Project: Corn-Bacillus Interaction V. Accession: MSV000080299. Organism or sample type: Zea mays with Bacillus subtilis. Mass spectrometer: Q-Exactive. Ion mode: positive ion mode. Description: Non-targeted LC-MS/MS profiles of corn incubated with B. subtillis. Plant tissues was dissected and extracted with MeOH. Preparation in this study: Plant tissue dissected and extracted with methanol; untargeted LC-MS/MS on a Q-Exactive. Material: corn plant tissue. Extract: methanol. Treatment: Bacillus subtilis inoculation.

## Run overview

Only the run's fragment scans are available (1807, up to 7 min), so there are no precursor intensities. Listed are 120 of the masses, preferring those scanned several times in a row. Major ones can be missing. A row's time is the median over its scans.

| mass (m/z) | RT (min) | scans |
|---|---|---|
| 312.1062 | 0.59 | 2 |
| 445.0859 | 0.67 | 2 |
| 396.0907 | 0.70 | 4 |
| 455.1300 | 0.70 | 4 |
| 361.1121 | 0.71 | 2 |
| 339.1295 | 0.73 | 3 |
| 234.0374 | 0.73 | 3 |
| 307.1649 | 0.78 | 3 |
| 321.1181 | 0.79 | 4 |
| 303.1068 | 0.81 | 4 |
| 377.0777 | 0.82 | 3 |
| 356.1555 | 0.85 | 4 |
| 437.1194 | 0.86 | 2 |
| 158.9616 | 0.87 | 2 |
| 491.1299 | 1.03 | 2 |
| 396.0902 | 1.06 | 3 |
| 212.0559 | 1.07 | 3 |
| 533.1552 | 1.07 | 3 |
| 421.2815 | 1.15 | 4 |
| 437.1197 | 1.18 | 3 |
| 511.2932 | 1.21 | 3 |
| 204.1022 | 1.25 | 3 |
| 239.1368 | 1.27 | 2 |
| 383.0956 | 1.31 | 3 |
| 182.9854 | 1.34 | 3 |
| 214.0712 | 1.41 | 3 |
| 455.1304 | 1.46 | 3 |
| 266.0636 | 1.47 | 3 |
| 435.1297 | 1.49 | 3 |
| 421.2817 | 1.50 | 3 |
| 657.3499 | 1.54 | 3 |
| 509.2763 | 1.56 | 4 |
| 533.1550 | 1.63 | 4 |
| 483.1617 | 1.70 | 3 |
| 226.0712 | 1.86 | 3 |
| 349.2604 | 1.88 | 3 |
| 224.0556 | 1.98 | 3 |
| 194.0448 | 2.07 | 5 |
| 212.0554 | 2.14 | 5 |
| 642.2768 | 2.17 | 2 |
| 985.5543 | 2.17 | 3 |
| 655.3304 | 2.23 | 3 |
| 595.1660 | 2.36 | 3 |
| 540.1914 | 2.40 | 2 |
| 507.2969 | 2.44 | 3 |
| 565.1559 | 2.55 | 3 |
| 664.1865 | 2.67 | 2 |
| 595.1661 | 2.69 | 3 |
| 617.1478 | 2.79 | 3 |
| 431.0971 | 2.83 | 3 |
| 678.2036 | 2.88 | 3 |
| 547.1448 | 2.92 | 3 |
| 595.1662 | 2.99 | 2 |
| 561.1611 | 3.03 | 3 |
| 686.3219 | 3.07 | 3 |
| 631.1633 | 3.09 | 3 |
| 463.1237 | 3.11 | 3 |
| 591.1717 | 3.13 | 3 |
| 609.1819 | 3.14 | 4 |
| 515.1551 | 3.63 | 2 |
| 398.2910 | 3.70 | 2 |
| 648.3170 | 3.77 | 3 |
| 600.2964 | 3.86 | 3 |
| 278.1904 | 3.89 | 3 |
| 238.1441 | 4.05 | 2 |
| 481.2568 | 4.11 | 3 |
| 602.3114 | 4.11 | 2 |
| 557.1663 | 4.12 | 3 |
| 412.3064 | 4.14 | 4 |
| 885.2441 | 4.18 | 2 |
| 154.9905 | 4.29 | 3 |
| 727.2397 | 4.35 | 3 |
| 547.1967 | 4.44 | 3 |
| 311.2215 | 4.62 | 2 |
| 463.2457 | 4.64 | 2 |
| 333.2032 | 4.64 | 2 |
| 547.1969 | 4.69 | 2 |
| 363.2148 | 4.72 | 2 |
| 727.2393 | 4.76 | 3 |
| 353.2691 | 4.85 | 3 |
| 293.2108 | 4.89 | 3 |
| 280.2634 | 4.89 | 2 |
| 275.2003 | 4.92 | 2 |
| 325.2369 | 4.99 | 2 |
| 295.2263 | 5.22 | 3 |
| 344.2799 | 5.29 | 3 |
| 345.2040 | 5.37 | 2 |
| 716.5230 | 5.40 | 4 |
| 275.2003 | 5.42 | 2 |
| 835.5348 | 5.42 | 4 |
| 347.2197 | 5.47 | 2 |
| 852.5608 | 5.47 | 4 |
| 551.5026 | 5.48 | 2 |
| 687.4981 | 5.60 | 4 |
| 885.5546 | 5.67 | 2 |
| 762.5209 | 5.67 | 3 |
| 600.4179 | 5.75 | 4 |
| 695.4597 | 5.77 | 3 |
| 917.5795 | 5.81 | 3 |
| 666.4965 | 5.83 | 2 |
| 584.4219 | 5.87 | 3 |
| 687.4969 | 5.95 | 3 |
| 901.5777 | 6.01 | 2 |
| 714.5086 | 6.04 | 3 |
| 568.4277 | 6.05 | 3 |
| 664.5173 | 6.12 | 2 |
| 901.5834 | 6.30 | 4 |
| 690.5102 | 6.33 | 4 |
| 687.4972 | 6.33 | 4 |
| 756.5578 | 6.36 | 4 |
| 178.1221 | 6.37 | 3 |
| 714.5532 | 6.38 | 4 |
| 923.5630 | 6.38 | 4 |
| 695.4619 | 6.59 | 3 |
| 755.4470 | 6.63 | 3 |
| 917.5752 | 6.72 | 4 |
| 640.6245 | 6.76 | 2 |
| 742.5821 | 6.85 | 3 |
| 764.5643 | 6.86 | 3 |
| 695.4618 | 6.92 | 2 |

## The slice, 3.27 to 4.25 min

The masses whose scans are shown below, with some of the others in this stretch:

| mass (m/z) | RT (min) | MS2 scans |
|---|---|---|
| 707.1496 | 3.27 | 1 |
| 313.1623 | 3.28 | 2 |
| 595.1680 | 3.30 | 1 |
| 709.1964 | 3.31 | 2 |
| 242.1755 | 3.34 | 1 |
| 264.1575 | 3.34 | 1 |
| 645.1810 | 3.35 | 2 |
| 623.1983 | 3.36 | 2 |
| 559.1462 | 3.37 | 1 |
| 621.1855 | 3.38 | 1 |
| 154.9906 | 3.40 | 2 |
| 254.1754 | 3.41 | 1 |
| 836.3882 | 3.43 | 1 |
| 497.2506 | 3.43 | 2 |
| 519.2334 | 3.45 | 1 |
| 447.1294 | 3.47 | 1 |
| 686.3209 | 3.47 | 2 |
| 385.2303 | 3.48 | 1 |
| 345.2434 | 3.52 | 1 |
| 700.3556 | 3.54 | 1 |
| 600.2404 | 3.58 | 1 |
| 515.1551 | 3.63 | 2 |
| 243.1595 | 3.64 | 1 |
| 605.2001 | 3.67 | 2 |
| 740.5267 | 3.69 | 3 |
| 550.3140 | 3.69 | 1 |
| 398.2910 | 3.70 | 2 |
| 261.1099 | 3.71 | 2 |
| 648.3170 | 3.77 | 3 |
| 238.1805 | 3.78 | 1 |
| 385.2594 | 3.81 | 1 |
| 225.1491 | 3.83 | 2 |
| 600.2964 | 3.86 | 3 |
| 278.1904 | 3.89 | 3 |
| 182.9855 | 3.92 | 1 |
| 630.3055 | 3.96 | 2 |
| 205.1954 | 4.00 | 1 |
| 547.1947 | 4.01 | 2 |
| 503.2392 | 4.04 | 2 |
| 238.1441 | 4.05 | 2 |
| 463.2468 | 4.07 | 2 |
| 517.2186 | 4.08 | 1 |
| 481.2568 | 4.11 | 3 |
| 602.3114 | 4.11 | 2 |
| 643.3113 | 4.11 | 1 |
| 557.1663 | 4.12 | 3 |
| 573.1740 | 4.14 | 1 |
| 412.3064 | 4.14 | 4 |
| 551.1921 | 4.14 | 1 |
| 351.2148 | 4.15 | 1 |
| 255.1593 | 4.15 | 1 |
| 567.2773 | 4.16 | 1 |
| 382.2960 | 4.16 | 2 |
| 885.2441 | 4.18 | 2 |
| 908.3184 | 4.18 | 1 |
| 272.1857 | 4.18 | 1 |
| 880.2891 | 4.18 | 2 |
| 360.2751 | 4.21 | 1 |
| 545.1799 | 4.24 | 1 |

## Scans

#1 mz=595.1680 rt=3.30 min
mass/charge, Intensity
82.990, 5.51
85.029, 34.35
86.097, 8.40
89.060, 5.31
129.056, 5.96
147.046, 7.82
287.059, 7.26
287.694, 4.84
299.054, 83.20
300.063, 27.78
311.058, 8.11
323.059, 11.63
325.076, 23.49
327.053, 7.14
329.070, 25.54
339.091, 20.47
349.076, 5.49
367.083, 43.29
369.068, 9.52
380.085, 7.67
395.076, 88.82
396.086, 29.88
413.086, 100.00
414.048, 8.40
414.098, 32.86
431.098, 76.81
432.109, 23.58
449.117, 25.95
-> Composition C27H31O15+; not identified further.
Assigned peaks: 431.098 C21H19O10+ loss of C6H12O5; 413.086 C21H17O9+ loss of C6H14O6; 396.086 C21H16O8+•; 369.068 C12H17O13+; 367.083 C20H15O7+; 349.076 C13H17O11+; 339.091 C12H19O11+; 329.070 C10H17O12+; 325.076 C11H17O11+; 300.063 C16H12O6+•; 299.054 C16H11O6+; 129.056 C6H9O3+; 89.060 C4H9O2+; 85.029 C4H5O2+

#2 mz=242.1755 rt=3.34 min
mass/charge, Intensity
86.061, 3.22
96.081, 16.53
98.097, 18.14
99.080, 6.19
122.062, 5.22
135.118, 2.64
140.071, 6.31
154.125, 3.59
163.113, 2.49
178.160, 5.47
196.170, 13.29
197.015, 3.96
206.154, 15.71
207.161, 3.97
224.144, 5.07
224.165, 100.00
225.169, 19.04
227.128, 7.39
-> Likely formula C13H23NO3 ([M+H]+, ion C13H24NO3+).
Assigned peaks: 224.165 C13H22NO2+ loss of H2O; 206.154 C13H20NO+ loss of 2 H2O; 196.170 C12H22NO+ loss of CH2O2; 178.160 C12H20N+ loss of CH2O2 + H2O; 140.071 C7H10NO2+ loss of C6H14O; 99.080 C6H11O+ loss of C7H13NO2; 98.097 C6H12N+ loss of C7H12O3; 96.081 C6H10N+ loss of C7H14O3

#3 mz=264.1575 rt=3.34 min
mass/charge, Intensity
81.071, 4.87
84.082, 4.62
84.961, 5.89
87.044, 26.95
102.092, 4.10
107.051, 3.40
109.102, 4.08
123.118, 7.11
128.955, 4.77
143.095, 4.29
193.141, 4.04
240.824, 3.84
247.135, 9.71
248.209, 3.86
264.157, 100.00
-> Elutes with scan 2, and the two masses fit one molecule, C13H23NO3, as [M+H]+ there and [M+Na]+ here. From this scan alone: Fragments with one fitting formula: 109.102 C8H13+, 102.092 C5H12NO+, 87.044 C4H7O2+, 84.082 C5H10N+, 81.071 C6H9+.

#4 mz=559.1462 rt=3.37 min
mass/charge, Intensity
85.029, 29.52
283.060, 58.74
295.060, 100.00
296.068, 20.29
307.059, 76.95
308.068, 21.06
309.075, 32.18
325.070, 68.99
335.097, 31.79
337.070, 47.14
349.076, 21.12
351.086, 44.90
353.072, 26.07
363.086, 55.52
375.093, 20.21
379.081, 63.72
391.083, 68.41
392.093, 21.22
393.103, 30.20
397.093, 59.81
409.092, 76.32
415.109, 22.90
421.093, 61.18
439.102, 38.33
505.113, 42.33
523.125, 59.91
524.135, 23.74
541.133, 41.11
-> Ion formula probably C27H27O13+.
Possible structures for C27H30O15 [M+H-2H2O]+ (probability): Vicenin 2, O=c1cc(-c2ccc(O)cc2)oc2c(C3OC(CO)C(O)C(O)C3O)c(O)c(C3OC(CO)C(O)C(O)C3O)c(O)c12: 8%; O=c1c(-c2ccc(O)cc2)coc2c(C3OC(CO)C(O)C(O)C3O)c(O)c(C3OC(CO)C(O)C(O)C3O)c(O)c12: 7%; none of these: 85%
Assigned peaks: 541.133 C27H25O12+ loss of H2O; 523.125 C27H23O11+ loss of 2 H2O; 505.113 C27H21O10+ loss of 3 H2O; 439.102 C23H19O9+ loss of C4H8O4; 421.093 C23H17O8+ loss of C4H10O5; 409.092 C22H17O8+ loss of C5H10O5; 397.093 C21H17O8+ loss of C6H10O5; 393.103 C15H21O12+ loss of C12H6O; 392.093 C15H20O12+•; 391.083 C22H15O7+ loss of C5H12O6; 379.081 C21H15O7+ loss of C6H12O6; 375.093 C15H19O11+ loss of C12H8O2; 363.086 C21H15O6+ loss of C6H12O7; 353.072 C12H17O12+; 351.086 C20H15O6+; 349.076 C13H17O11+; 337.070 C19H13O6+; 335.097 C13H19O10+; 325.070 C18H13O6+; 309.075 C18H13O5+; 308.068 C18H12O5+•; 307.059 C18H11O5+; 296.068 C17H12O5+•; 295.060 C17H11O5+; 283.060 C16H11O5+; 85.029 C4H5O2+

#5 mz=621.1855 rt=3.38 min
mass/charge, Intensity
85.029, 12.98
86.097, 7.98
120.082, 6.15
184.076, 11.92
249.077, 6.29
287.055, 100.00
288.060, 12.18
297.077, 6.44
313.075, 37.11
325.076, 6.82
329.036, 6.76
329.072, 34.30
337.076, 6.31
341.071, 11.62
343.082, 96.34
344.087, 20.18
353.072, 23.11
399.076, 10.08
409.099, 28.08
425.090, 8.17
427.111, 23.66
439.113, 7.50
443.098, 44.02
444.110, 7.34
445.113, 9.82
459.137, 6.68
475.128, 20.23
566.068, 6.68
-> Losses from the precursor: C6H10O4 to 475.128. Fragments with one fitting formula: 86.097 C5H12N+, 85.029 C4H5O2+.

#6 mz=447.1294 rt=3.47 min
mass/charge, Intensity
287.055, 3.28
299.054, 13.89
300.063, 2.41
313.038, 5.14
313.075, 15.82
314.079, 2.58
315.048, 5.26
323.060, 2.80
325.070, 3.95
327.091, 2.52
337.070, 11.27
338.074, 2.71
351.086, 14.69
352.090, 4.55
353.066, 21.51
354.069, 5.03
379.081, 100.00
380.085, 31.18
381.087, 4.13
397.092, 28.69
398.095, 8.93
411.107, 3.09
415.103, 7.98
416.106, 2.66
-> Likely formula C22H22O10 ([M+H]+, ion C22H23O10+).
Assigned peaks: 415.103 C21H19O9+ loss of CH4O; 397.092 C21H17O8+; 379.081 C21H15O7+; 353.066 C19H13O7+; 351.086 C20H15O6+; 337.070 C19H13O6+; 299.054 C16H11O6+ loss of C6H12O4

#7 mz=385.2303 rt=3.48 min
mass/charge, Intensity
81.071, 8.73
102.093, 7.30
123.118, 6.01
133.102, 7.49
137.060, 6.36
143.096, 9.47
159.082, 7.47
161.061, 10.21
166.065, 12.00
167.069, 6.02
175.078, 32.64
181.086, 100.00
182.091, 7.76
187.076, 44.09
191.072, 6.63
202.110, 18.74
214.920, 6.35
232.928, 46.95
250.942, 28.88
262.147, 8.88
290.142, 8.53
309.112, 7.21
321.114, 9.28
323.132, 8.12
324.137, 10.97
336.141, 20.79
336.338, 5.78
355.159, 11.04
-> Fragments with one fitting formula: 133.102 C10H13+, 81.071 C6H9+.

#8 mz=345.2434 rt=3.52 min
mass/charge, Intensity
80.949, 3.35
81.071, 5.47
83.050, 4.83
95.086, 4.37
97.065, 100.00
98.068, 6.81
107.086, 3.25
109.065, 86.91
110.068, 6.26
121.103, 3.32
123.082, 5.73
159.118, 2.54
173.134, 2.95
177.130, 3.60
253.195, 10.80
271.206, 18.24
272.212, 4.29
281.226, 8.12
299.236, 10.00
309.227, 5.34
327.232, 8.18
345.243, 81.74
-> Composition C22H33O3+; not identified further. Likely class: Steroids and steroid derivatives.
Assigned peaks: 345.243 C22H33O3+ precursor; 327.232 C22H31O2+ loss of H2O; 299.236 C21H31O+ loss of CH2O2; 281.226 C21H29+ loss of CH2O2 + H2O; 271.206 C19H27O+ loss of C3H6O2; 253.195 C19H25+ loss of C3H8O3; 109.065 C7H9O+; 97.065 C6H9O+; 95.086 C7H11+; 83.050 C5H7O+; 81.071 C6H9+

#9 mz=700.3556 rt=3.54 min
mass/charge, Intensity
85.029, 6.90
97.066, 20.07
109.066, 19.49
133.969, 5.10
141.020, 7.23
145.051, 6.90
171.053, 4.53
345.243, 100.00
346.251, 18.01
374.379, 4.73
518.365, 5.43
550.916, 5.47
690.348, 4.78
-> Fragments with one fitting formula: 97.066 C6H9O+, 85.029 C4H5O2+.

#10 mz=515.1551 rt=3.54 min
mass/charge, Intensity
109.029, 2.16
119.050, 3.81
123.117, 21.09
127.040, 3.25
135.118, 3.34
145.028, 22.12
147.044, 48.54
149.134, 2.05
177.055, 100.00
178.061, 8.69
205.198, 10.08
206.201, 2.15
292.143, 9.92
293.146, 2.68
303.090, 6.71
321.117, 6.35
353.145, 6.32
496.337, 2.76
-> Likely formula C26H26O11 ([M+H]+, ion C26H27O11+). Likely class: Organooxygen compounds.
Possible structures for C26H26O11 [M+H]+ (probability): COc1cc(C=CC(=O)OC2C(O)CC(O)(C(=O)O)CC2OC(=O)C=Cc2ccc(O)cc2)ccc1O (in silico): 6%; COc1cc(C=CC(=O)OC2CC(O)(C(=O)O)CC(O)C2OC(=O)C=Cc2ccc(O)cc2)ccc1O (in silico): 4%; none of these: 90%
Assigned peaks: 177.055 C10H9O3+; 147.044 C9H7O2+; 145.028 C9H5O2+; 123.117 C9H15+

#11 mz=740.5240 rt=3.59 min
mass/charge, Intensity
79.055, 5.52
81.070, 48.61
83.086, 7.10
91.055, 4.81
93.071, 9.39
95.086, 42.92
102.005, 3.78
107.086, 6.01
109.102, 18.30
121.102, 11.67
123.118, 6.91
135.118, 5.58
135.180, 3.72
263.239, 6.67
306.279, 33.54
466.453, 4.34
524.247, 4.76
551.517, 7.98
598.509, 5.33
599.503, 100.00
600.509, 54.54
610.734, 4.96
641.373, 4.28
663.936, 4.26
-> PE 36:4, C41H74NO8P, [M+H]+; phosphatidylethanolamine by its class-specific fragments. Sum composition; the individual chains are not resolved.
Assigned peaks: 600.509 C39H68O4+•; 599.503 C39H67O4+ loss of C2H8NO4P; 551.517 C39H67O+ loss of C2H8NO7P; 306.279 C20H36NO+; 121.102 C9H13+; 107.086 C8H11+; 95.086 C7H11+; 93.071 C7H9+; 91.055 C7H7+; 83.086 C6H11+; 81.070 C6H9+; 79.055 C6H7+

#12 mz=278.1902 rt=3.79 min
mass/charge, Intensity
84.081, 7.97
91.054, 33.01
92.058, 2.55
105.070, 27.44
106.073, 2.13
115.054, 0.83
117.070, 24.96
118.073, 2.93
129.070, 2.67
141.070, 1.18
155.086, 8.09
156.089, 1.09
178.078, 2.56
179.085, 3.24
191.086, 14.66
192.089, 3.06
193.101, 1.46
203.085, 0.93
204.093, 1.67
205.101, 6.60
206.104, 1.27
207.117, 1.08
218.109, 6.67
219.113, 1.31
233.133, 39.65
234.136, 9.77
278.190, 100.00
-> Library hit: Amitriptyline; C20H23N; [M+H]+; c12ccccc1CCc1ccccc1C2=CCCN(C)C.
Assigned peaks: 278.190 C20H24N+ precursor; 233.133 C18H17+ loss of C2H7N; 218.109 C17H14+•; 207.117 C16H15+ loss of C4H9N; 205.101 C16H13+ loss of C4H11N; 193.101 C15H13+ loss of C5H11N; 191.086 C15H11+ loss of C5H13N; 179.085 C14H11+ loss of C6H13N; 155.086 C12H11+ loss of C8H13N; 141.070 C11H9+ loss of C9H15N; 129.070 C10H9+ loss of C10H15N; 117.070 C9H9+ loss of C11H15N; 115.054 C9H7+ loss of C11H17N; 105.070 C8H9+ loss of C12H15N; 91.054 C7H7+ benzyl/tropylium; 84.081 C5H10N+ loss of C15H14

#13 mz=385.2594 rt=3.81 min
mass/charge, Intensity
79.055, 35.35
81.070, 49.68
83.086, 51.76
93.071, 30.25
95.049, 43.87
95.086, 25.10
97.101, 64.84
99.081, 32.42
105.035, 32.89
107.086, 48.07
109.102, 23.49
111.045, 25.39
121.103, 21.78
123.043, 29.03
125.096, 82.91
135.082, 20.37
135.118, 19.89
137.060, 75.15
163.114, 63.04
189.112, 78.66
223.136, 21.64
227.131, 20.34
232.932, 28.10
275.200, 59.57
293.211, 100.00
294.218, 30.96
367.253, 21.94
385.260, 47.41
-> Composition C21H37O6+; not identified further.
Assigned peaks: 385.260 C21H37O6+ precursor; 294.218 C18H30O3+•; 293.211 C18H29O3+ loss of C3H8O3; 275.200 C18H27O2+; 189.112 C9H17O4+ loss of C12H20O2; 137.060 C8H9O2+; 125.096 C8H13O+; 107.086 C8H11+; 99.081 C6H11O+; 97.101 C7H13+; 95.086 C7H11+; 95.049 C6H7O+; 93.071 C7H9+; 83.086 C6H11+; 81.070 C6H9+; 79.055 C6H7+

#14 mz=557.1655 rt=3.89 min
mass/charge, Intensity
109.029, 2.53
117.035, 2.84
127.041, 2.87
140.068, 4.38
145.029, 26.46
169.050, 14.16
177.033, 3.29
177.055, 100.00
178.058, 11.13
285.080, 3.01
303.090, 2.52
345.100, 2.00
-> Composition C28H29O12+; not identified further. Likely class: Cinnamic acids and derivatives.
Assigned peaks: 177.055 C10H9O3+; 169.050 C8H9O4+; 145.029 C9H5O2+

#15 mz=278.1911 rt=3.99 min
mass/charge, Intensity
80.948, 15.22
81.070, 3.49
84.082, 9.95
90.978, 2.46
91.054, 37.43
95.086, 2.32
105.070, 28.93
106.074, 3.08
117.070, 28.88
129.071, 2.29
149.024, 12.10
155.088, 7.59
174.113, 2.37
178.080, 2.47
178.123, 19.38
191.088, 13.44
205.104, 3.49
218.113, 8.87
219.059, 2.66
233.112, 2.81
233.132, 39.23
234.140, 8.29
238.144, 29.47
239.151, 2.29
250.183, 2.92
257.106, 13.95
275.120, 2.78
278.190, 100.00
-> Composition C20H24N+; not identified further. Likely class: Dibenzocycloheptenes.
Assigned peaks: 278.190 C20H24N+ precursor; 234.140 C18H18+•; 233.132 C18H17+ loss of C2H7N; 117.070 C9H9+ loss of C11H15N; 105.070 C8H9+ loss of C12H15N; 95.086 C7H11+ loss of C13H13N; 91.054 C7H7+ loss of C13H17N; 84.082 C5H10N+ loss of C15H14; 81.070 C6H9+ loss of C14H15N

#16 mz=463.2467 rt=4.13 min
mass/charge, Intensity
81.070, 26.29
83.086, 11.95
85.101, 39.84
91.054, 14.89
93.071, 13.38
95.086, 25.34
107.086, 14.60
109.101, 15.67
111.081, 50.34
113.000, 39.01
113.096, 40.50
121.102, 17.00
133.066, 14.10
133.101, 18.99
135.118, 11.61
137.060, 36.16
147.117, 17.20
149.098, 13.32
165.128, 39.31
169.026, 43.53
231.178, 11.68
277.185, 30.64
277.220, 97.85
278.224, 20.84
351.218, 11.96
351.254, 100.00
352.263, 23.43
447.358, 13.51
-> Fragments with one fitting formula: 165.128 C11H17O+, 147.117 C11H15+, 133.101 C10H13+, 121.102 C9H13+, 113.096 C7H13O+, 111.081 C7H11O+, 109.101 C8H13+, 107.086 C8H11+, 95.086 C7H11+, 93.071 C7H9+, 91.054 C7H7+, 85.101 C6H13+, 83.086 C6H11+, 81.070 C6H9+.

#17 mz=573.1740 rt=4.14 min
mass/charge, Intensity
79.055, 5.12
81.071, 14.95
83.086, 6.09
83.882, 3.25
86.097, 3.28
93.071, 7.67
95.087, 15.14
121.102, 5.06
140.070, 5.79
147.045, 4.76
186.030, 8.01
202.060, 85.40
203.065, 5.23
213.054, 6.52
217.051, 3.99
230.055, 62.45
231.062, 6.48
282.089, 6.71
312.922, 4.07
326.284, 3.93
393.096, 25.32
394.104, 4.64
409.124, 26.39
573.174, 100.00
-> Likely formula C30H30O10 ([M+Na]+, ion C30H30NaO10+).
Assigned peaks: 573.174 C30H30NaO10+ precursor; 409.124 C21H22NaO7+ loss of C9H8O3; 230.055 C11H11NaO4+•; 213.054 C13H9O3+; 202.060 C10H11NaO3+•; 147.045 C9H7O2+; 121.102 C9H13+; 95.087 C7H11+; 83.086 C6H11+; 81.071 C6H9+; 79.055 C6H7+

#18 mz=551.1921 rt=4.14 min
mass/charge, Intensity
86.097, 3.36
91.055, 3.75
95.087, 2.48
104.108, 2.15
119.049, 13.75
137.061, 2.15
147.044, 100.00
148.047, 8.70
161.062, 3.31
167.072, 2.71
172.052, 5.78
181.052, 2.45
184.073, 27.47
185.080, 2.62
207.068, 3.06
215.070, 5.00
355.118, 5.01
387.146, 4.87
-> Elutes with scan 17, and the two masses fit one molecule, C30H30O10, as [M+Na]+ there and [M+H]+ here. The ion is then C30H31O10+.
Assigned peaks: 387.146 C21H23O7+ loss of C9H8O3; 355.118 C20H19O6+ loss of C10H12O4; 215.070 C13H11O3+; 147.044 C9H7O2+; 119.049 C8H7O+

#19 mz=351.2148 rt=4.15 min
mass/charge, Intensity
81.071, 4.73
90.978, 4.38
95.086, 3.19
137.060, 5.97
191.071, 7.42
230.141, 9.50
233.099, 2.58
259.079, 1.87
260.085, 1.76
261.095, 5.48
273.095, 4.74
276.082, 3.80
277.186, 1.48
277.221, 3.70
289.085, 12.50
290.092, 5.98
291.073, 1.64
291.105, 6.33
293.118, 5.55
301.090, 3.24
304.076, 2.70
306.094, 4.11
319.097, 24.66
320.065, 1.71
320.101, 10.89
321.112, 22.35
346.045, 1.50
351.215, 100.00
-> Ion formula probably C20H31O5+. This scan alone may not settle the call.

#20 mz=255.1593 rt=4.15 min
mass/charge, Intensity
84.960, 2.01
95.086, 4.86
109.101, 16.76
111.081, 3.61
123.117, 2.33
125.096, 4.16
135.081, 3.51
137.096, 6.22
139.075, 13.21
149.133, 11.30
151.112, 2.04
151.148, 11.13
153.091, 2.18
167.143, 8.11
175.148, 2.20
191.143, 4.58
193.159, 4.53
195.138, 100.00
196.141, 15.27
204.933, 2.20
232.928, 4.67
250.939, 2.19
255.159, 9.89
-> Likely formula C14H22O4 ([M+H]+, ion C14H23O4+).
Assigned peaks: 255.159 C14H23O4+ precursor; 195.138 C12H19O2+ loss of C2H4O2; 193.159 C13H21O+ loss of CH2O3; 191.143 C13H19O+ loss of CH2O2 + H2O; 167.143 C11H19O+ loss of C3H4O3; 151.148 C11H19+ loss of C3H4O4; 149.133 C11H17+ loss of C3H6O4; 139.075 C8H11O2+ loss of C6H12O2; 137.096 C9H13O+ loss of C5H10O3; 125.096 C8H13O+ loss of C6H10O3; 109.101 C8H13+ loss of C6H10O4; 95.086 C7H11+ loss of C7H12O4

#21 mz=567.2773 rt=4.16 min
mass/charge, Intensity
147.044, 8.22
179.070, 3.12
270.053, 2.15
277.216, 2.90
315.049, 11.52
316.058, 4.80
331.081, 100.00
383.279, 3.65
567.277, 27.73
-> Ion formula probably C27H44NaO11+. This scan alone may not settle the call. Some main peaks are unassigned, so the spectrum may be mixed.

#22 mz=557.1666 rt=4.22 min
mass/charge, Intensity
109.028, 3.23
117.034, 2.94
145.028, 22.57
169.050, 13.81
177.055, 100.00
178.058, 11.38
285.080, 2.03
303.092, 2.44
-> Composition C28H29O12+; not identified further. Likely class: Cinnamic acids and derivatives.
Assigned peaks: 177.055 C10H9O3+; 169.050 C8H9O4+; 145.028 C9H5O2+

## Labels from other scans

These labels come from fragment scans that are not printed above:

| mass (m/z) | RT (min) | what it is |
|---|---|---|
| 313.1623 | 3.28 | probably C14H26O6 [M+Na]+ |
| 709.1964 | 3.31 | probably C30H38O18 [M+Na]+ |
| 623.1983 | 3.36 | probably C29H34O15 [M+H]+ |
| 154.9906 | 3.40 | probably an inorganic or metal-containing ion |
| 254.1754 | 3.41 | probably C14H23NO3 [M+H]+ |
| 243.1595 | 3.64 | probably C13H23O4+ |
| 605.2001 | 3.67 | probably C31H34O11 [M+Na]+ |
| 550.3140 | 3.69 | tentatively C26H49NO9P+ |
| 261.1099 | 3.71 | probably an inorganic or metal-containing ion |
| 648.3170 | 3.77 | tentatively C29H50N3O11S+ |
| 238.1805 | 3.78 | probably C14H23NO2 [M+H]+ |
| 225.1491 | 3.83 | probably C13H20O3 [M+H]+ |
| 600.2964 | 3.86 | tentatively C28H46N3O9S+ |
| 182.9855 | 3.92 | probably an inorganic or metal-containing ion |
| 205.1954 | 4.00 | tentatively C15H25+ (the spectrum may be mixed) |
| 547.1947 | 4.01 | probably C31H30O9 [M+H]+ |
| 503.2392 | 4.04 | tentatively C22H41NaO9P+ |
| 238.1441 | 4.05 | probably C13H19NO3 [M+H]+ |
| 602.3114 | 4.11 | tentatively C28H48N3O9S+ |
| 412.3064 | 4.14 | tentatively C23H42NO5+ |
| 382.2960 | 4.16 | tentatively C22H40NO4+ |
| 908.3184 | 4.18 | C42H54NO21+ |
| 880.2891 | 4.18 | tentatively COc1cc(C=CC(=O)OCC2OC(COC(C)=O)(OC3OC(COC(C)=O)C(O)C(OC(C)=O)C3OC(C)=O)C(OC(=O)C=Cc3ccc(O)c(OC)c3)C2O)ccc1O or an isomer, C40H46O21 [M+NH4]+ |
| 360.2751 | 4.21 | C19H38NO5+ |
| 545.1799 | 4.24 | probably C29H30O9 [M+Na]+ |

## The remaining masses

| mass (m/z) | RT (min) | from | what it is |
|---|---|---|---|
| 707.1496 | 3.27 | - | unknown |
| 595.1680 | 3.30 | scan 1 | C27H31O15+ |
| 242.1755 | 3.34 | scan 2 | probably C13H23NO3 [M+H]+ |
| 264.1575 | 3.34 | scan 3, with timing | probably [M+Na]+ of the molecule that gives 242.1755 (C13H23NO3) |
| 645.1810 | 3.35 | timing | probably [M+Na]+ of the molecule that gives 623.1983 (C29H34O15) |
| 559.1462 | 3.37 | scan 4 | tentatively C27H27O13+ |
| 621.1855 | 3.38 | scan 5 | unknown |
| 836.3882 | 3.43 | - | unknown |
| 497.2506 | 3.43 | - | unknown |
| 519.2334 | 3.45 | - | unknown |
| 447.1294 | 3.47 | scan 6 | probably C22H22O10 [M+H]+ |
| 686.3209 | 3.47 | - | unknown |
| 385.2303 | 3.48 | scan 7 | unknown |
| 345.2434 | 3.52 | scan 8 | C22H33O3+ |
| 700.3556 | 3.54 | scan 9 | unknown |
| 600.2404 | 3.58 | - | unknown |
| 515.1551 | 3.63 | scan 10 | probably C26H26O11 [M+H]+ |
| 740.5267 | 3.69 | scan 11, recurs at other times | PE 36:4, C41H74NO8P [M+H]+ (perhaps background, or a peak's tail) |
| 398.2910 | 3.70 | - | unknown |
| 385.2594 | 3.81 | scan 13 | C21H37O6+ |
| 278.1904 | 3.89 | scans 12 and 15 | putatively Amitriptyline, C20H23N [M+H]+ |
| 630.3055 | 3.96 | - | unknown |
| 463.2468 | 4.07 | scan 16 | unknown |
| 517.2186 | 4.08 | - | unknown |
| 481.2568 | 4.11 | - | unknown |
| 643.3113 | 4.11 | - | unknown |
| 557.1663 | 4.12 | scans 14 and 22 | C28H29O12+ |
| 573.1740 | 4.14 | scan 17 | probably C30H30O10 [M+Na]+ |
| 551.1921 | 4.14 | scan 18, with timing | probably [M+H]+ of the molecule that gives 573.1740 (C30H30O10) |
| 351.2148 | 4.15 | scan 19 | tentatively C20H31O5+ |
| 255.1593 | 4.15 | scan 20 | probably C14H22O4 [M+H]+ |
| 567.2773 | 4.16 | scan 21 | tentatively C27H44NaO11+ (the spectrum may be mixed) |
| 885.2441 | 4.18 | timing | probably [M+Na]+ of the molecule that gives 880.2891 (C40H46O21) |
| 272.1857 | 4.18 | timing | probably [M+NH4]+ of the molecule that gives 255.1593 (C14H22O4) |

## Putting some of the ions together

- At 3.34 min, 2 masses probably come from one molecule, C13H23NO3: 242.1755 [M+H]+ and 264.1575 [M+Na]+.
- At 3.36 min, 2 masses probably come from one molecule, C29H34O15: 623.1983 [M+H]+ and 645.1810 [M+Na]+.
- At 4.14 min, 2 masses probably come from one molecule, C30H30O10: 573.1740 [M+Na]+ and 551.1921 [M+H]+.
- At 4.15 min, 2 masses probably come from one molecule, C14H22O4: 255.1593 [M+H]+ and 272.1857 [M+NH4]+.
- At 4.18 min, 2 masses probably come from one molecule, tentatively COc1cc(C=CC(=O)OCC2OC(COC(C)=O)(OC3OC(COC(C)=O)C(O)C(OC(C)=O)C3OC(C)=O)C(OC(=O)C=Cc3ccc(O)c(OC)c3)C2O)ccc1O or an isomer (C40H46O21): 880.2891 [M+NH4]+ and 885.2441 [M+Na]+.